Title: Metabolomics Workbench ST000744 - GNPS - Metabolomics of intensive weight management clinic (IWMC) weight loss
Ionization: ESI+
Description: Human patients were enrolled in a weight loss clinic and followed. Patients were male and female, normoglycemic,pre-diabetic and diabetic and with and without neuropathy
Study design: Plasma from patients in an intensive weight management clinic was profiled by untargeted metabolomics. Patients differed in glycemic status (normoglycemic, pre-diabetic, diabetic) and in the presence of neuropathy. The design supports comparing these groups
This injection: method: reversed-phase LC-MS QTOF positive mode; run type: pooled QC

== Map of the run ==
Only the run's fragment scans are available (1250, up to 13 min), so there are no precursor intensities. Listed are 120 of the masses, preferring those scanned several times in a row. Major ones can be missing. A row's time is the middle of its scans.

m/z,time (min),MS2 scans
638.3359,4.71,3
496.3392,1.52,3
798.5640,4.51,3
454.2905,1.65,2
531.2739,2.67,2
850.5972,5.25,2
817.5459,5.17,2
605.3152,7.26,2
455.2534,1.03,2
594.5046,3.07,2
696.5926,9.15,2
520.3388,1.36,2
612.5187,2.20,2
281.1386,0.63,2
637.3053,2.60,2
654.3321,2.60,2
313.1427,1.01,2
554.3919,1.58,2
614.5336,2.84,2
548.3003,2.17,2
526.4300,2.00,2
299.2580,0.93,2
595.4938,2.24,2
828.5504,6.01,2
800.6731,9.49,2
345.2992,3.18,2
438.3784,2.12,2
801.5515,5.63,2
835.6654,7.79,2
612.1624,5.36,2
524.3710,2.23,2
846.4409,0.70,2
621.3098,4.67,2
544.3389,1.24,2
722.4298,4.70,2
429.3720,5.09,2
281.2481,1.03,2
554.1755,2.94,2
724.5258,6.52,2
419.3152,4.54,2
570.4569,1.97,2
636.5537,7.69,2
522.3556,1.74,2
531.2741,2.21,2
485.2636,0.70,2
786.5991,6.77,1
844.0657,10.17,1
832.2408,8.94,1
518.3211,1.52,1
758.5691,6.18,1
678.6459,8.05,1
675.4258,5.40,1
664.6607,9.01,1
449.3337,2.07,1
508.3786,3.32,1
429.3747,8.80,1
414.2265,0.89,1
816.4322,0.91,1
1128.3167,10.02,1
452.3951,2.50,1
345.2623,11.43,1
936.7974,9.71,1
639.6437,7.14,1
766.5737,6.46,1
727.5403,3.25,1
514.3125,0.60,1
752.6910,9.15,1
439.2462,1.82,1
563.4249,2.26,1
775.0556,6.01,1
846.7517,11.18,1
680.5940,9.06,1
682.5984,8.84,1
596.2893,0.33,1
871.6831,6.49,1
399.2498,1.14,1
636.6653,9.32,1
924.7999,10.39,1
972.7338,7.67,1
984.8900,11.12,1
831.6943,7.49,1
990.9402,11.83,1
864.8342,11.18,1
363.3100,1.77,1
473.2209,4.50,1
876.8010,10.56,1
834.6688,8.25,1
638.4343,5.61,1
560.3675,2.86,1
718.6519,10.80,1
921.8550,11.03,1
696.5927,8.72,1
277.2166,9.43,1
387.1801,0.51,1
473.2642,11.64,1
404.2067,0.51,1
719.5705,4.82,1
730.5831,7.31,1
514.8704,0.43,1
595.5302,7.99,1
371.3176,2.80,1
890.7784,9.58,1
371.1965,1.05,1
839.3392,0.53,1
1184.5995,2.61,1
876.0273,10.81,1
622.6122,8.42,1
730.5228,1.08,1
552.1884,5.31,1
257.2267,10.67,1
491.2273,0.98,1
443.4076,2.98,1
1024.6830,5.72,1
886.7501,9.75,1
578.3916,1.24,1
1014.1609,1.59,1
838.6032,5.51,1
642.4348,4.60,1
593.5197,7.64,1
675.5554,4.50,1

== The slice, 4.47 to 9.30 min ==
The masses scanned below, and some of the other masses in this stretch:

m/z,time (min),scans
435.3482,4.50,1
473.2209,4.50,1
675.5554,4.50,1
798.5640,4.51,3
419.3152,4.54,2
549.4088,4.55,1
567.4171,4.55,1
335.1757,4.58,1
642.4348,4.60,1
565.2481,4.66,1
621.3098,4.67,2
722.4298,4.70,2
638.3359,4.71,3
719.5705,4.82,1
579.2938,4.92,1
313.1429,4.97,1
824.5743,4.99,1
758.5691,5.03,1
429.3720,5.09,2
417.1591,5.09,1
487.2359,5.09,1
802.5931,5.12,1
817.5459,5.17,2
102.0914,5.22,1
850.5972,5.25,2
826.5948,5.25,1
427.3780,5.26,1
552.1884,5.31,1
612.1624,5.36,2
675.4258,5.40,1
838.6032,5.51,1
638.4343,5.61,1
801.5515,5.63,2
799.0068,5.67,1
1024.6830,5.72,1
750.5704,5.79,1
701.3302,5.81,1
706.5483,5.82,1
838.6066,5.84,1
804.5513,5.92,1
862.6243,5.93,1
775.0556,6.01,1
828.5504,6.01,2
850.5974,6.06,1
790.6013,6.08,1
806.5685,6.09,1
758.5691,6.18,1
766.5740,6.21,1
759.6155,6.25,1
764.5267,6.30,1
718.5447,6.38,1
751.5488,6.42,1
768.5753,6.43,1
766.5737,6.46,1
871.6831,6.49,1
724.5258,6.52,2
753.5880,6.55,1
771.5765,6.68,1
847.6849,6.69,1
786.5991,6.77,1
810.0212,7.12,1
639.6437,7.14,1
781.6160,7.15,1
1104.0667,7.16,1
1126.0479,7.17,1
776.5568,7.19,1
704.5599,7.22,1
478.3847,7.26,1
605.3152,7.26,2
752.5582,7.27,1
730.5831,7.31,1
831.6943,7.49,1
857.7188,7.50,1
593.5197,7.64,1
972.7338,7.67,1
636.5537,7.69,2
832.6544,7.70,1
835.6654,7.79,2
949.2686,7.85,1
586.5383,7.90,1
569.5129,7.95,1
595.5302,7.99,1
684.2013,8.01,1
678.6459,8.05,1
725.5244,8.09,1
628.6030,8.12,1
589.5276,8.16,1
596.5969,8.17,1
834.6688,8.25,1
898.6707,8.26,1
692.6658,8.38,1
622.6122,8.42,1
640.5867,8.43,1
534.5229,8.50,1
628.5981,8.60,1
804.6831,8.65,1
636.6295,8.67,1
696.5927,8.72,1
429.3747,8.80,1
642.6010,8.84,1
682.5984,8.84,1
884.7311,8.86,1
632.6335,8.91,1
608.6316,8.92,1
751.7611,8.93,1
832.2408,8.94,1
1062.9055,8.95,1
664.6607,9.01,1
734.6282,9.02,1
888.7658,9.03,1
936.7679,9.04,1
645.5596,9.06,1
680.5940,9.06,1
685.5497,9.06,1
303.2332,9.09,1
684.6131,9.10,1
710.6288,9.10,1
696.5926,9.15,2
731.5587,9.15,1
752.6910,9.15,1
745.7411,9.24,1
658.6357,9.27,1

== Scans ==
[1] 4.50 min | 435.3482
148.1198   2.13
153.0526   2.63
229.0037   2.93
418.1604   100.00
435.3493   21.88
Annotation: Best ion formula, uncertain: C27H47O4+. A better scan would help confirm this. Some main peaks are unassigned, so the spectrum may be mixed.

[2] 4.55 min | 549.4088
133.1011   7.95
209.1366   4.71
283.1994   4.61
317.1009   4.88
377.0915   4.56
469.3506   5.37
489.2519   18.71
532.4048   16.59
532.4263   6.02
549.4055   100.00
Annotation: Small ions: 133.1011 C10H13+.

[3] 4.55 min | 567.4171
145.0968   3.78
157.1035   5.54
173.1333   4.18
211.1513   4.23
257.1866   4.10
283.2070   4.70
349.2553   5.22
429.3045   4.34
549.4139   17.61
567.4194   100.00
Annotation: Small ions: 173.1333 C13H17+, 145.0968 C6H13N2O2+.

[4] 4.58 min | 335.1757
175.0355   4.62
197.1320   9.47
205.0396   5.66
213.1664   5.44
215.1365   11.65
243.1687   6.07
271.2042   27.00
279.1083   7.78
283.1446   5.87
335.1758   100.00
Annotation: No annotation.

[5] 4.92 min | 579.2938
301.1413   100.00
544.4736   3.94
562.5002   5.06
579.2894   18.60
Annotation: Composition C32H44NaO8+; not identified further. A better scan would help confirm this.
Assigned peaks: 579.2894 C32H44NaO8+ precursor; 301.1413 C16H22NaO4+

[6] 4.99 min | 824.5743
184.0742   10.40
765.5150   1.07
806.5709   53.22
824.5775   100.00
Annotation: Best ion formula, uncertain: C46H83NO9P+.
Assigned peaks: 824.5775 C46H83NO9P+ precursor; 806.5709 C46H81NO8P+ (loss of H2O); 184.0742 C5H15NO4P+

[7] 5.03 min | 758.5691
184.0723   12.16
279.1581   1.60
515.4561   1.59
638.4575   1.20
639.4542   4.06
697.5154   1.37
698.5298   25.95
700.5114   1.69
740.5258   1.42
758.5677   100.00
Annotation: Composition C42H81NO8P+; not identified further.

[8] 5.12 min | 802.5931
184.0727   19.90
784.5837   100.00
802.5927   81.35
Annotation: Tentatively the lipid PC 36:2;O (C44H84NO9P, [M+H]+). A better scan would help confirm this.
Assigned peaks: 802.5927 C44H85NO9P+ precursor; 784.5837 C44H83NO8P+ (loss of H2O); 184.0727 C5H15NO4P+

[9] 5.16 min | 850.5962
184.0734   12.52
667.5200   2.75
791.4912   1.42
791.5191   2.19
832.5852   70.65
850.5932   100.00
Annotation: Likely the lipid PC 40:6;O (C48H84NO9P, [M+H]+).
Assigned peaks: 850.5932 C48H85NO9P+ precursor; 832.5852 C48H83NO8P+ (loss of H2O); 184.0734 C5H15NO4P+

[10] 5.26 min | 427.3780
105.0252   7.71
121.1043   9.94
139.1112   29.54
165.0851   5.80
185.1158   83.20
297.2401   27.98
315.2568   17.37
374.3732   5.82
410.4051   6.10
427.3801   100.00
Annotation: Composition C26H51O4+; not identified further. A better scan would help confirm this.

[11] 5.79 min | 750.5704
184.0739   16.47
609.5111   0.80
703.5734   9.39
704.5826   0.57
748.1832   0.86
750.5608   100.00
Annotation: Tentative formulas, best first: C40H80NO11+, score 0.12.

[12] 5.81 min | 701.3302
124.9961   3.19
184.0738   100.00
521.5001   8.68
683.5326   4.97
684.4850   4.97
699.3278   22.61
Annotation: Tentative formulas, best first: C40H44F3N4O4+, score 0.42.

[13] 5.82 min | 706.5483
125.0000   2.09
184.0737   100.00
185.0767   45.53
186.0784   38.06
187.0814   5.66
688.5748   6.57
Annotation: Tentative formulas, best first: C37H77N3O7P+, score 0.27.

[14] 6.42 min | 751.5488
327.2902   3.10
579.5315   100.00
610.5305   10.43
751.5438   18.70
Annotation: Composition C40H80O10P+; not identified further. Another ion of the same compound would help confirm this.

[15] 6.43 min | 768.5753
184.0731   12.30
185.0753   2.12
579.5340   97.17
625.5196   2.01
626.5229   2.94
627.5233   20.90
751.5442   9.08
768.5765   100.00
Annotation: phosphatidylglycerol (or its isomer BMP); PG 34:0; C40H79O10P; [M+NH4]+. Sum composition; the individual chains are not resolved.
Assigned peaks: 768.5765 C40H83NO10P+ precursor; 627.5233 C37H71O7+; 579.5340 C37H71O4+

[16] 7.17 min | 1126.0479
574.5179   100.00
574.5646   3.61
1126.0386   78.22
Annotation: Best ion formula, uncertain: C70H138N2NaO6+. Another ion of the same compound would help confirm this. Some main peaks are unassigned, so the spectrum may be mixed.

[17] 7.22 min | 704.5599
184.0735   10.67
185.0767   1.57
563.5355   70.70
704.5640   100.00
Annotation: Composition C39H79NO7P+; not identified further. Class: Glycerophospholipids. A better scan would help confirm this.
Assigned peaks: 704.5640 C39H79NO7P+ precursor; 184.0735 C5H15NO4P+

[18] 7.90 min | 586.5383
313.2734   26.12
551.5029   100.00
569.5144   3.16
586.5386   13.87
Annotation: Fragments are those of a diacylglycerol. Mass fits DG 16:0_16:0, C35H68O5, as [M+NH4]+.
Assigned peaks: 586.5386 C35H72NO5+ precursor; 551.5029 C35H67O4+ (loss of H2O + NH3); 313.2734 C19H37O3+

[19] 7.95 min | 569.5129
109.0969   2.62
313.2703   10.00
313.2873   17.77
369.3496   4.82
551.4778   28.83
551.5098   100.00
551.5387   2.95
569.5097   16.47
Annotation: Comes out with scan 18, and together they fit one molecule, C35H68O5, as [M+NH4]+ there and [M+H]+ here. The ion is then C35H69O5+.

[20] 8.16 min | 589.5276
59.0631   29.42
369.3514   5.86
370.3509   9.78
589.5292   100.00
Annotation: Best ion formula, uncertain: C37H69N2O3+. Another ion of the same compound would help confirm this.

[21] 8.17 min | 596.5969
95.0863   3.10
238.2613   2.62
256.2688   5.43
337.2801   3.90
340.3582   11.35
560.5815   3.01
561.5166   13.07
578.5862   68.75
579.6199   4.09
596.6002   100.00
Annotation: Best ion formula, uncertain: C38H78NO3+. Another ion of the same compound would help confirm this.
Assigned peaks: 596.6002 C38H78NO3+ precursor; 578.5862 C38H76NO2+ (loss of H2O); 340.3582 C22H46NO+; 95.0863 C7H11+

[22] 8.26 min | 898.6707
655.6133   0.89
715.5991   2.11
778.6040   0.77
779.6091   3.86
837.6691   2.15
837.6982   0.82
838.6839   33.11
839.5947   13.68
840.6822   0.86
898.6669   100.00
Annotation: C52H94NNaO7P+; most likely C52H94NO7P as [M+Na]+. No structure assigned.
Assigned peaks: 898.6669 C52H94NNaO7P+ precursor; 839.5947 C49H85NaO7P+ (loss of C3H9N)

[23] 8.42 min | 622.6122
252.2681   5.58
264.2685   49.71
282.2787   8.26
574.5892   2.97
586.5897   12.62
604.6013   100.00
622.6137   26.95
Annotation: Lipid: Cer 18:1;O2/22:0 (C40H79NO3, [M+H]+).
Assigned peaks: 622.6137 C40H80NO3+ precursor; 604.6013 C40H78NO2+ (loss of H2O); 586.5897 C40H76NO+ (loss of 2 H2O); 282.2787 C18H36NO+; 264.2685 C18H34N+; 252.2681 C17H34N+

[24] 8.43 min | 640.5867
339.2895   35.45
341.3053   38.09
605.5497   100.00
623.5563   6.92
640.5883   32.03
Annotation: Fragments are those of a diacylglycerol. Mass fits DG 18:0_18:1, C39H74O5, as [M+NH4]+.
Assigned peaks: 640.5883 C39H78NO5+ precursor; 605.5497 C39H73O4+ (loss of H2O + NH3); 341.3053 C21H41O3+; 339.2895 C21H39O3+

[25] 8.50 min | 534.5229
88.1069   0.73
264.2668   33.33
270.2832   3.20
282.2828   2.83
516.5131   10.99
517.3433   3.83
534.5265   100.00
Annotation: Fragments are those of a ceramide. Mass fits Cer 18:1;O2/17:0, C35H69NO3, as [M+H-H2O]+.
Assigned peaks: 534.5265 C35H68NO2+ precursor; 516.5131 C35H66NO+ (loss of H2O)

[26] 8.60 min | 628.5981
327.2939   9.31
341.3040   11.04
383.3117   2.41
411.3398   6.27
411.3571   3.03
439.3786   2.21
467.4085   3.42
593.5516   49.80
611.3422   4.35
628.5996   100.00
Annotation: Composition C40H79NNaO2+; not identified further. Another ion of the same compound would help confirm this.

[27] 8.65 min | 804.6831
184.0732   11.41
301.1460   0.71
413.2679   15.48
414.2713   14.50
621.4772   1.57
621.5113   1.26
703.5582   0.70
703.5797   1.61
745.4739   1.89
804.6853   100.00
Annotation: [M+H]+ of PC O-38:0, C46H94NO7P (rule-based lipid annotation).
Assigned peaks: 804.6853 C46H95NO7P+ precursor; 184.0732 C5H15NO4P+

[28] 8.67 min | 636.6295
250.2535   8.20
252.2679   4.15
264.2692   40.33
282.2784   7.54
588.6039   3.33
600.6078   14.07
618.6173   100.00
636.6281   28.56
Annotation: ceramide; Cer 18:1;O2/23:0; C41H81NO3; [M+H]+.
Assigned peaks: 636.6281 C41H82NO3+ precursor; 618.6173 C41H80NO2+ (loss of H2O); 600.6078 C41H78NO+ (loss of 2 H2O); 282.2784 C18H36NO+; 264.2692 C18H34N+; 252.2679 C17H34N+; 250.2535 C17H32N+

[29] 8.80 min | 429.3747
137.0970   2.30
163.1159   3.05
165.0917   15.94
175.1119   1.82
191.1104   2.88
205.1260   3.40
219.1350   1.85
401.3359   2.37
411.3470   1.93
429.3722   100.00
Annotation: Composition C29H49O2+; not identified further. A better scan would help confirm this.
Assigned peaks: 429.3722 C29H49O2+ precursor; 175.1119 C12H15O+; 165.0917 C10H13O2+; 137.0970 C9H13O+

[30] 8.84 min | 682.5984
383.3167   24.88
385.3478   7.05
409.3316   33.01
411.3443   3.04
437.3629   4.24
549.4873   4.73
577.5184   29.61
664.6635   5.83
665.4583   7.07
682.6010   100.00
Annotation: triacylglycerol; TG 38:1; C41H76O6; [M+NH4]+.
Assigned peaks: 682.6010 C41H80NO6+ precursor; 577.5184 C37H69O4+; 549.4873 C35H65O4+; 437.3629 C27H49O4+; 409.3316 C25H45O4+; 383.3167 C23H43O4+

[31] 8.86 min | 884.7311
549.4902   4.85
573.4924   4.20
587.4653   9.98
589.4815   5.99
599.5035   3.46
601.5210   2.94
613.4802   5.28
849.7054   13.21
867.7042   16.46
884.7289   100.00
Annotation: Best ion formula, uncertain: C55H98NO7+.
Assigned peaks: 884.7289 C55H98NO7+ precursor; 867.7042 C55H95O7+ (loss of NH3); 613.4802 C39H65O5+; 601.5210 C39H69O4+; 599.5035 C39H67O4+; 589.4815 C37H65O5+; 587.4653 C37H63O5+; 549.4902 C35H65O4+

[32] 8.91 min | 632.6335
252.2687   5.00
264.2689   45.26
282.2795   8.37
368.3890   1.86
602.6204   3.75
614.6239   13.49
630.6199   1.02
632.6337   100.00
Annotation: Composition C42H82NO2+; not identified further.
Assigned peaks: 632.6337 C42H82NO2+ precursor; 614.6239 C42H80NO+ (loss of H2O); 602.6204 C41H80NO+ (loss of CH2O); 368.3890 C24H50NO+; 282.2795 C18H36NO+; 264.2689 C18H34N+; 252.2687 C17H34N+

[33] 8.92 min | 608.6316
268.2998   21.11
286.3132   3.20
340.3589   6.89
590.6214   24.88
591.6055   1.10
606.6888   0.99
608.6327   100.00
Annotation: C40H82NO2+; most likely C40H81NO2 as [M+H]+. No structure assigned. Class: Fatty Acyls.
Assigned peaks: 608.6327 C40H82NO2+ precursor; 591.6055 C40H79O2+ (loss of NH3); 590.6214 C40H80NO+ (loss of H2O); 340.3589 C22H46NO+; 268.2998 C18H38N+

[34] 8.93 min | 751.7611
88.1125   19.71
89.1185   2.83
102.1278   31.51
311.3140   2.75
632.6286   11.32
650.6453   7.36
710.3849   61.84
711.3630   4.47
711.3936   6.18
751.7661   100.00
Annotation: Small ions: 102.1278 C6H16N+, 88.1125 C5H14N+.

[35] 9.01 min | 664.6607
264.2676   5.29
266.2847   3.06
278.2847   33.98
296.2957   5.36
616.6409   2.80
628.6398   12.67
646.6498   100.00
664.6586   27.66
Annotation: C43H86NO3+; most likely C43H85NO3 as [M+H]+. No structure assigned.
Assigned peaks: 664.6586 C43H86NO3+ precursor; 646.6498 C43H84NO2+ (loss of H2O); 628.6398 C43H82NO+ (loss of 2 H2O); 296.2957 C19H38NO+; 278.2847 C19H36N+; 264.2676 C18H34N+

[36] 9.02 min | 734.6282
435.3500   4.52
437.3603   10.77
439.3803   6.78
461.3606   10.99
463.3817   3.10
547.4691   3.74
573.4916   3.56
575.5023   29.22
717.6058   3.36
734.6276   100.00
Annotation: Level 3: TG 42:3 | C45H80O6 | [M+NH4]+.
Assigned peaks: 734.6276 C45H84NO6+ precursor; 717.6058 C45H81O6+ (loss of NH3); 575.5023 C37H67O4+; 573.4916 C37H65O4+; 461.3606 C29H49O4+; 439.3803 C27H51O4+; 437.3603 C27H49O4+; 435.3500 C27H47O4+

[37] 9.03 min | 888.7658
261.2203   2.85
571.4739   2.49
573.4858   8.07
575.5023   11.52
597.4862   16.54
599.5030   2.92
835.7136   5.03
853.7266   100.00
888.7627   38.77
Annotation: C55H102NO7+; most likely C55H98O7 as [M+NH4]+. No structure assigned.
Assigned peaks: 888.7627 C55H102NO7+ precursor; 853.7266 C55H97O6+ (loss of H2O + NH3); 835.7136 C55H95O5+ (loss of 2 H2O + NH3); 575.5023 C37H67O4+; 573.4858 C37H65O4+

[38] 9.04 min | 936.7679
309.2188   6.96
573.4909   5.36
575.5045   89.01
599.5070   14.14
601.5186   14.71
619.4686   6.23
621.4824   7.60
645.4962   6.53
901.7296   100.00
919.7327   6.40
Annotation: Best ion formula, uncertain: C59H102NO7+.
Assigned peaks: 901.7296 C59H97O6+ (loss of H2O + NH3); 601.5186 C39H69O4+; 575.5045 C37H67O4+

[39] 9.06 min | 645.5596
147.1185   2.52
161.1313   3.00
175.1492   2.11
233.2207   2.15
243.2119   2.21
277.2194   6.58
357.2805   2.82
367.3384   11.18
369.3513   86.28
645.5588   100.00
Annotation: Tentatively the lipid CE 18:4 (C45H72O2, [M+H]+).
Assigned peaks: 645.5588 C45H73O2+ precursor; 369.3513 C27H45+; 367.3384 C27H43+

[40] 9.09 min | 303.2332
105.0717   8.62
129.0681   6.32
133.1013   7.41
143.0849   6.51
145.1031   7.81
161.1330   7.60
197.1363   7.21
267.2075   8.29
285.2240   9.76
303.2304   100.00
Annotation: Best ion formula, uncertain: C20H31O2+.

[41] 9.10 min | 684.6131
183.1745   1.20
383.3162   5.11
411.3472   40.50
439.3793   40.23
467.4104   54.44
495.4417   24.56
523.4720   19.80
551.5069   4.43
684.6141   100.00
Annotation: Lipid: TG 38:0 (C41H78O6, [M+NH4]+).
Assigned peaks: 684.6141 C41H82NO6+ precursor; 523.4720 C33H63O4+; 495.4417 C31H59O4+; 467.4104 C29H55O4+; 439.3793 C27H51O4+; 411.3472 C25H47O4+; 383.3162 C23H43O4+

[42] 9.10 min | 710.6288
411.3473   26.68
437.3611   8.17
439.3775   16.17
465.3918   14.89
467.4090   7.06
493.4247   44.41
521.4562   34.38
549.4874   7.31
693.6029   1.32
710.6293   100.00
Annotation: [M+NH4]+ of TG 40:1, C43H80O6 (rule-based lipid annotation).
Assigned peaks: 710.6293 C43H84NO6+ precursor; 549.4874 C35H65O4+; 521.4562 C33H61O4+; 493.4247 C31H57O4+; 467.4090 C29H55O4+; 465.3918 C29H53O4+; 439.3775 C27H51O4+; 437.3611 C27H49O4+; 411.3473 C25H47O4+

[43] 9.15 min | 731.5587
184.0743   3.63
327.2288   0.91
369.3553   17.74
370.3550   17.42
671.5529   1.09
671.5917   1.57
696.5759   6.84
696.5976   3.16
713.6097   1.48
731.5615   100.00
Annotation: Comes out with scan 42, and together they fit one molecule, C43H80O6, as [M+NH4]+ there and [M+K]+ here. The ion is then C43H80KO6+.

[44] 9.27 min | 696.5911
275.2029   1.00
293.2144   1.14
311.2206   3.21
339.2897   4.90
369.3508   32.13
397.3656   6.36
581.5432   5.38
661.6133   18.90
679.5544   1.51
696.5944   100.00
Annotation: C45H78NO4+; most likely C45H74O4 as [M+NH4]+. No structure assigned. Class: Steroids and steroid derivatives.
Assigned peaks: 696.5944 C45H78NO4+ precursor; 397.3656 C25H49O3+; 369.3508 C27H45+; 339.2897 C21H39O3+; 311.2206 C18H31O4+

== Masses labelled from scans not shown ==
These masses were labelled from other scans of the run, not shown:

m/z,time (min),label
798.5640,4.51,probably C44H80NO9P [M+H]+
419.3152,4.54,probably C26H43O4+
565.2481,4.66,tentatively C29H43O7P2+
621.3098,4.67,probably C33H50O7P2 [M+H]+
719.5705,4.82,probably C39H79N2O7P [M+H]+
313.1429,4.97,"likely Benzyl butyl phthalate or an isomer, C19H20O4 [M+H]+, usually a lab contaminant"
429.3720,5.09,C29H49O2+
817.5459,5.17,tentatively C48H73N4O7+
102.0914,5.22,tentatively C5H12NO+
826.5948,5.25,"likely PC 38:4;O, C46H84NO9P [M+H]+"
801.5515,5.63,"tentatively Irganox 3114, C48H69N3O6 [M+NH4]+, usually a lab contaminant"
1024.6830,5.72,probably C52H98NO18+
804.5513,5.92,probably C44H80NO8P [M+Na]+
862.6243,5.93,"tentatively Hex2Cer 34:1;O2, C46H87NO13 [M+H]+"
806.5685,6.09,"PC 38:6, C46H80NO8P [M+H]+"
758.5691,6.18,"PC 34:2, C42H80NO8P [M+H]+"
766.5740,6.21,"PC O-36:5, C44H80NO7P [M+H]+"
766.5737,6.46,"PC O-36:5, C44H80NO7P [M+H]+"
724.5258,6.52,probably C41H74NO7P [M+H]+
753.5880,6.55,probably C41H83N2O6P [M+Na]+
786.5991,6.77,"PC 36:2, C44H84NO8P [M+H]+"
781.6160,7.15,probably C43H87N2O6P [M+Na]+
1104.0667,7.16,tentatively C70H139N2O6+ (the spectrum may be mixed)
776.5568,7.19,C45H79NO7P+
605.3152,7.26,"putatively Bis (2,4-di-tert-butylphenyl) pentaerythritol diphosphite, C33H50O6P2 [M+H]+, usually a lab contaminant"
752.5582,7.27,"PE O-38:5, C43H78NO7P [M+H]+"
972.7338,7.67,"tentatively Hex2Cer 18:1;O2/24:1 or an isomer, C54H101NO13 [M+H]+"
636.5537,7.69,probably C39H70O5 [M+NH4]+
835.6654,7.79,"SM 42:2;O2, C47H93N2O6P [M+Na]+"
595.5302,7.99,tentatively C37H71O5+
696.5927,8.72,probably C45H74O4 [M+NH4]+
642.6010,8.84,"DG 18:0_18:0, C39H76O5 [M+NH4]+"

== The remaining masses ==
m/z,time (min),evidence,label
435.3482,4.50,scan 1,tentatively C27H47O4+ (the spectrum may be mixed)
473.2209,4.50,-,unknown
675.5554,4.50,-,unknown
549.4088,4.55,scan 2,unknown
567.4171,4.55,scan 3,unknown
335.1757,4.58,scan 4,unknown
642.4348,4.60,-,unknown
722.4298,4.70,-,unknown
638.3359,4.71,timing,probably [M+NH4]+ of the molecule that gives 621.3098 (C33H50O7P2)
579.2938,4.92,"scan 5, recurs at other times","probably C32H44NaO8+ (perhaps background, or a peak's tail)"
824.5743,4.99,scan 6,tentatively C46H83NO9P+
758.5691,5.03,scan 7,probably C42H81NO8P+
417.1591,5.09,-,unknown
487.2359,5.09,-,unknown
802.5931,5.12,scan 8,"tentatively PC 36:2;O, C44H84NO9P [M+H]+"
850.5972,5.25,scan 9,"likely PC 40:6;O, C48H84NO9P [M+H]+"
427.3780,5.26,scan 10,probably C26H51O4+
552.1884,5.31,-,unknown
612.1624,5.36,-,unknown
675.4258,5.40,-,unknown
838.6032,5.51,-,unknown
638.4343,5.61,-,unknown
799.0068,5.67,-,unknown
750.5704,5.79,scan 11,unknown
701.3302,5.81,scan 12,unknown
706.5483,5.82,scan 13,unknown
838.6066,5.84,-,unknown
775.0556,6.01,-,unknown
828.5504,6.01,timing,probably [M+Na]+ of the molecule that gives 806.5685 (PC 38:6)
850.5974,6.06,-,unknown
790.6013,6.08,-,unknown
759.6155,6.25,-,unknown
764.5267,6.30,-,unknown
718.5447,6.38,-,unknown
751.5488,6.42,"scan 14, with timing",probably [M+H]+ of the molecule that gives 768.5753 (PG 34:0 or its isomer BMP)
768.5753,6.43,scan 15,"PG 34:0 or its isomer BMP, C40H79O10P [M+NH4]+"
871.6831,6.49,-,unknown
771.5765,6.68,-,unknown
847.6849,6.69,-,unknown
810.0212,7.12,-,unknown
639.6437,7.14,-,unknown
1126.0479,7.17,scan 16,tentatively C70H138N2NaO6+ (the spectrum may be mixed)
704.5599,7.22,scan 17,probably C39H79NO7P+
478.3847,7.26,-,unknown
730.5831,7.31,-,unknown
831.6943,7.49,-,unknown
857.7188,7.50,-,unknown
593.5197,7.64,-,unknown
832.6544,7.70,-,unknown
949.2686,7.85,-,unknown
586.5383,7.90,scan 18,"DG 16:0_16:0, C35H68O5 [M+NH4]+"
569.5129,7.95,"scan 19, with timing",probably [M+H]+ of the molecule that gives 586.5383 (DG 16:0_16:0)
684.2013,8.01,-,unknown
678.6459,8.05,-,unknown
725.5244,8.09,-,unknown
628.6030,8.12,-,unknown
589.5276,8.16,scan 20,tentatively C37H69N2O3+
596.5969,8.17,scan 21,tentatively C38H78NO3+
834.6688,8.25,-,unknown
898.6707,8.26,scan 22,probably C52H94NO7P [M+Na]+
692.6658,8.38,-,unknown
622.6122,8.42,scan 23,"Cer 18:1;O2/22:0, C40H79NO3 [M+H]+"
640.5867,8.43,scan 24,"DG 18:0_18:1, C39H74O5 [M+NH4]+"
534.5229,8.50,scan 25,"Cer 18:1;O2/17:0, C35H69NO3 [M+H-H2O]+"
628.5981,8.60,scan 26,probably C40H79NNaO2+
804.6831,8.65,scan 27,"PC O-38:0, C46H94NO7P [M+H]+"
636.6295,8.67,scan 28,"Cer 18:1;O2/23:0, C41H81NO3 [M+H]+"
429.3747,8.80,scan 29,probably C29H49O2+
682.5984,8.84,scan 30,"TG 38:1, C41H76O6 [M+NH4]+"
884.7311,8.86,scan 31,tentatively C55H98NO7+
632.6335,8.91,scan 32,C42H82NO2+
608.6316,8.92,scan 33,probably C40H81NO2 [M+H]+
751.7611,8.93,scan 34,unknown
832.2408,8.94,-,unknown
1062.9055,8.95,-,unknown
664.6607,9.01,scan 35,probably C43H85NO3 [M+H]+
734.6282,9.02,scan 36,"TG 42:3, C45H80O6 [M+NH4]+"
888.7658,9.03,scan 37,probably C55H98O7 [M+NH4]+
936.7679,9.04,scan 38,tentatively C59H102NO7+
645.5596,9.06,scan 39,"tentatively CE 18:4, C45H72O2 [M+H]+"
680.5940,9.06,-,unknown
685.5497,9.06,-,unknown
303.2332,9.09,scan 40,tentatively C20H31O2+
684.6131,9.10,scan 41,"TG 38:0, C41H78O6 [M+NH4]+"
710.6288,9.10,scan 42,"TG 40:1, C43H80O6 [M+NH4]+"
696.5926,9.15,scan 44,probably C45H74O4 [M+NH4]+
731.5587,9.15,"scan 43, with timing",probably [M+K]+ of the molecule that gives 710.6288 (TG 40:1)
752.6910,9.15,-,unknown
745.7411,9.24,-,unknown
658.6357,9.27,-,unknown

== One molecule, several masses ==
- At 4.67 min, 2 masses probably come from one molecule, C33H50O7P2: 621.3098 [M+H]+ and 638.3359 [M+NH4]+.
- At 6.09 min, 2 masses probably come from one molecule, PC 38:6 (C46H80NO8P): 806.5685 [M+H]+ and 828.5504 [M+Na]+.
- At 6.43 min, 2 masses probably come from one molecule, PG 34:0 or its isomer BMP (C40H79O10P): 768.5753 [M+NH4]+ and 751.5488 [M+H]+.
- At 7.90 min, 2 masses probably come from one molecule, DG 16:0_16:0 (C35H68O5): 586.5383 [M+NH4]+ and 569.5129 [M+H]+.
- At 9.10 min, 2 masses probably come from one molecule, TG 40:1 (C43H80O6): 710.6288 [M+NH4]+ and 731.5587 [M+K]+.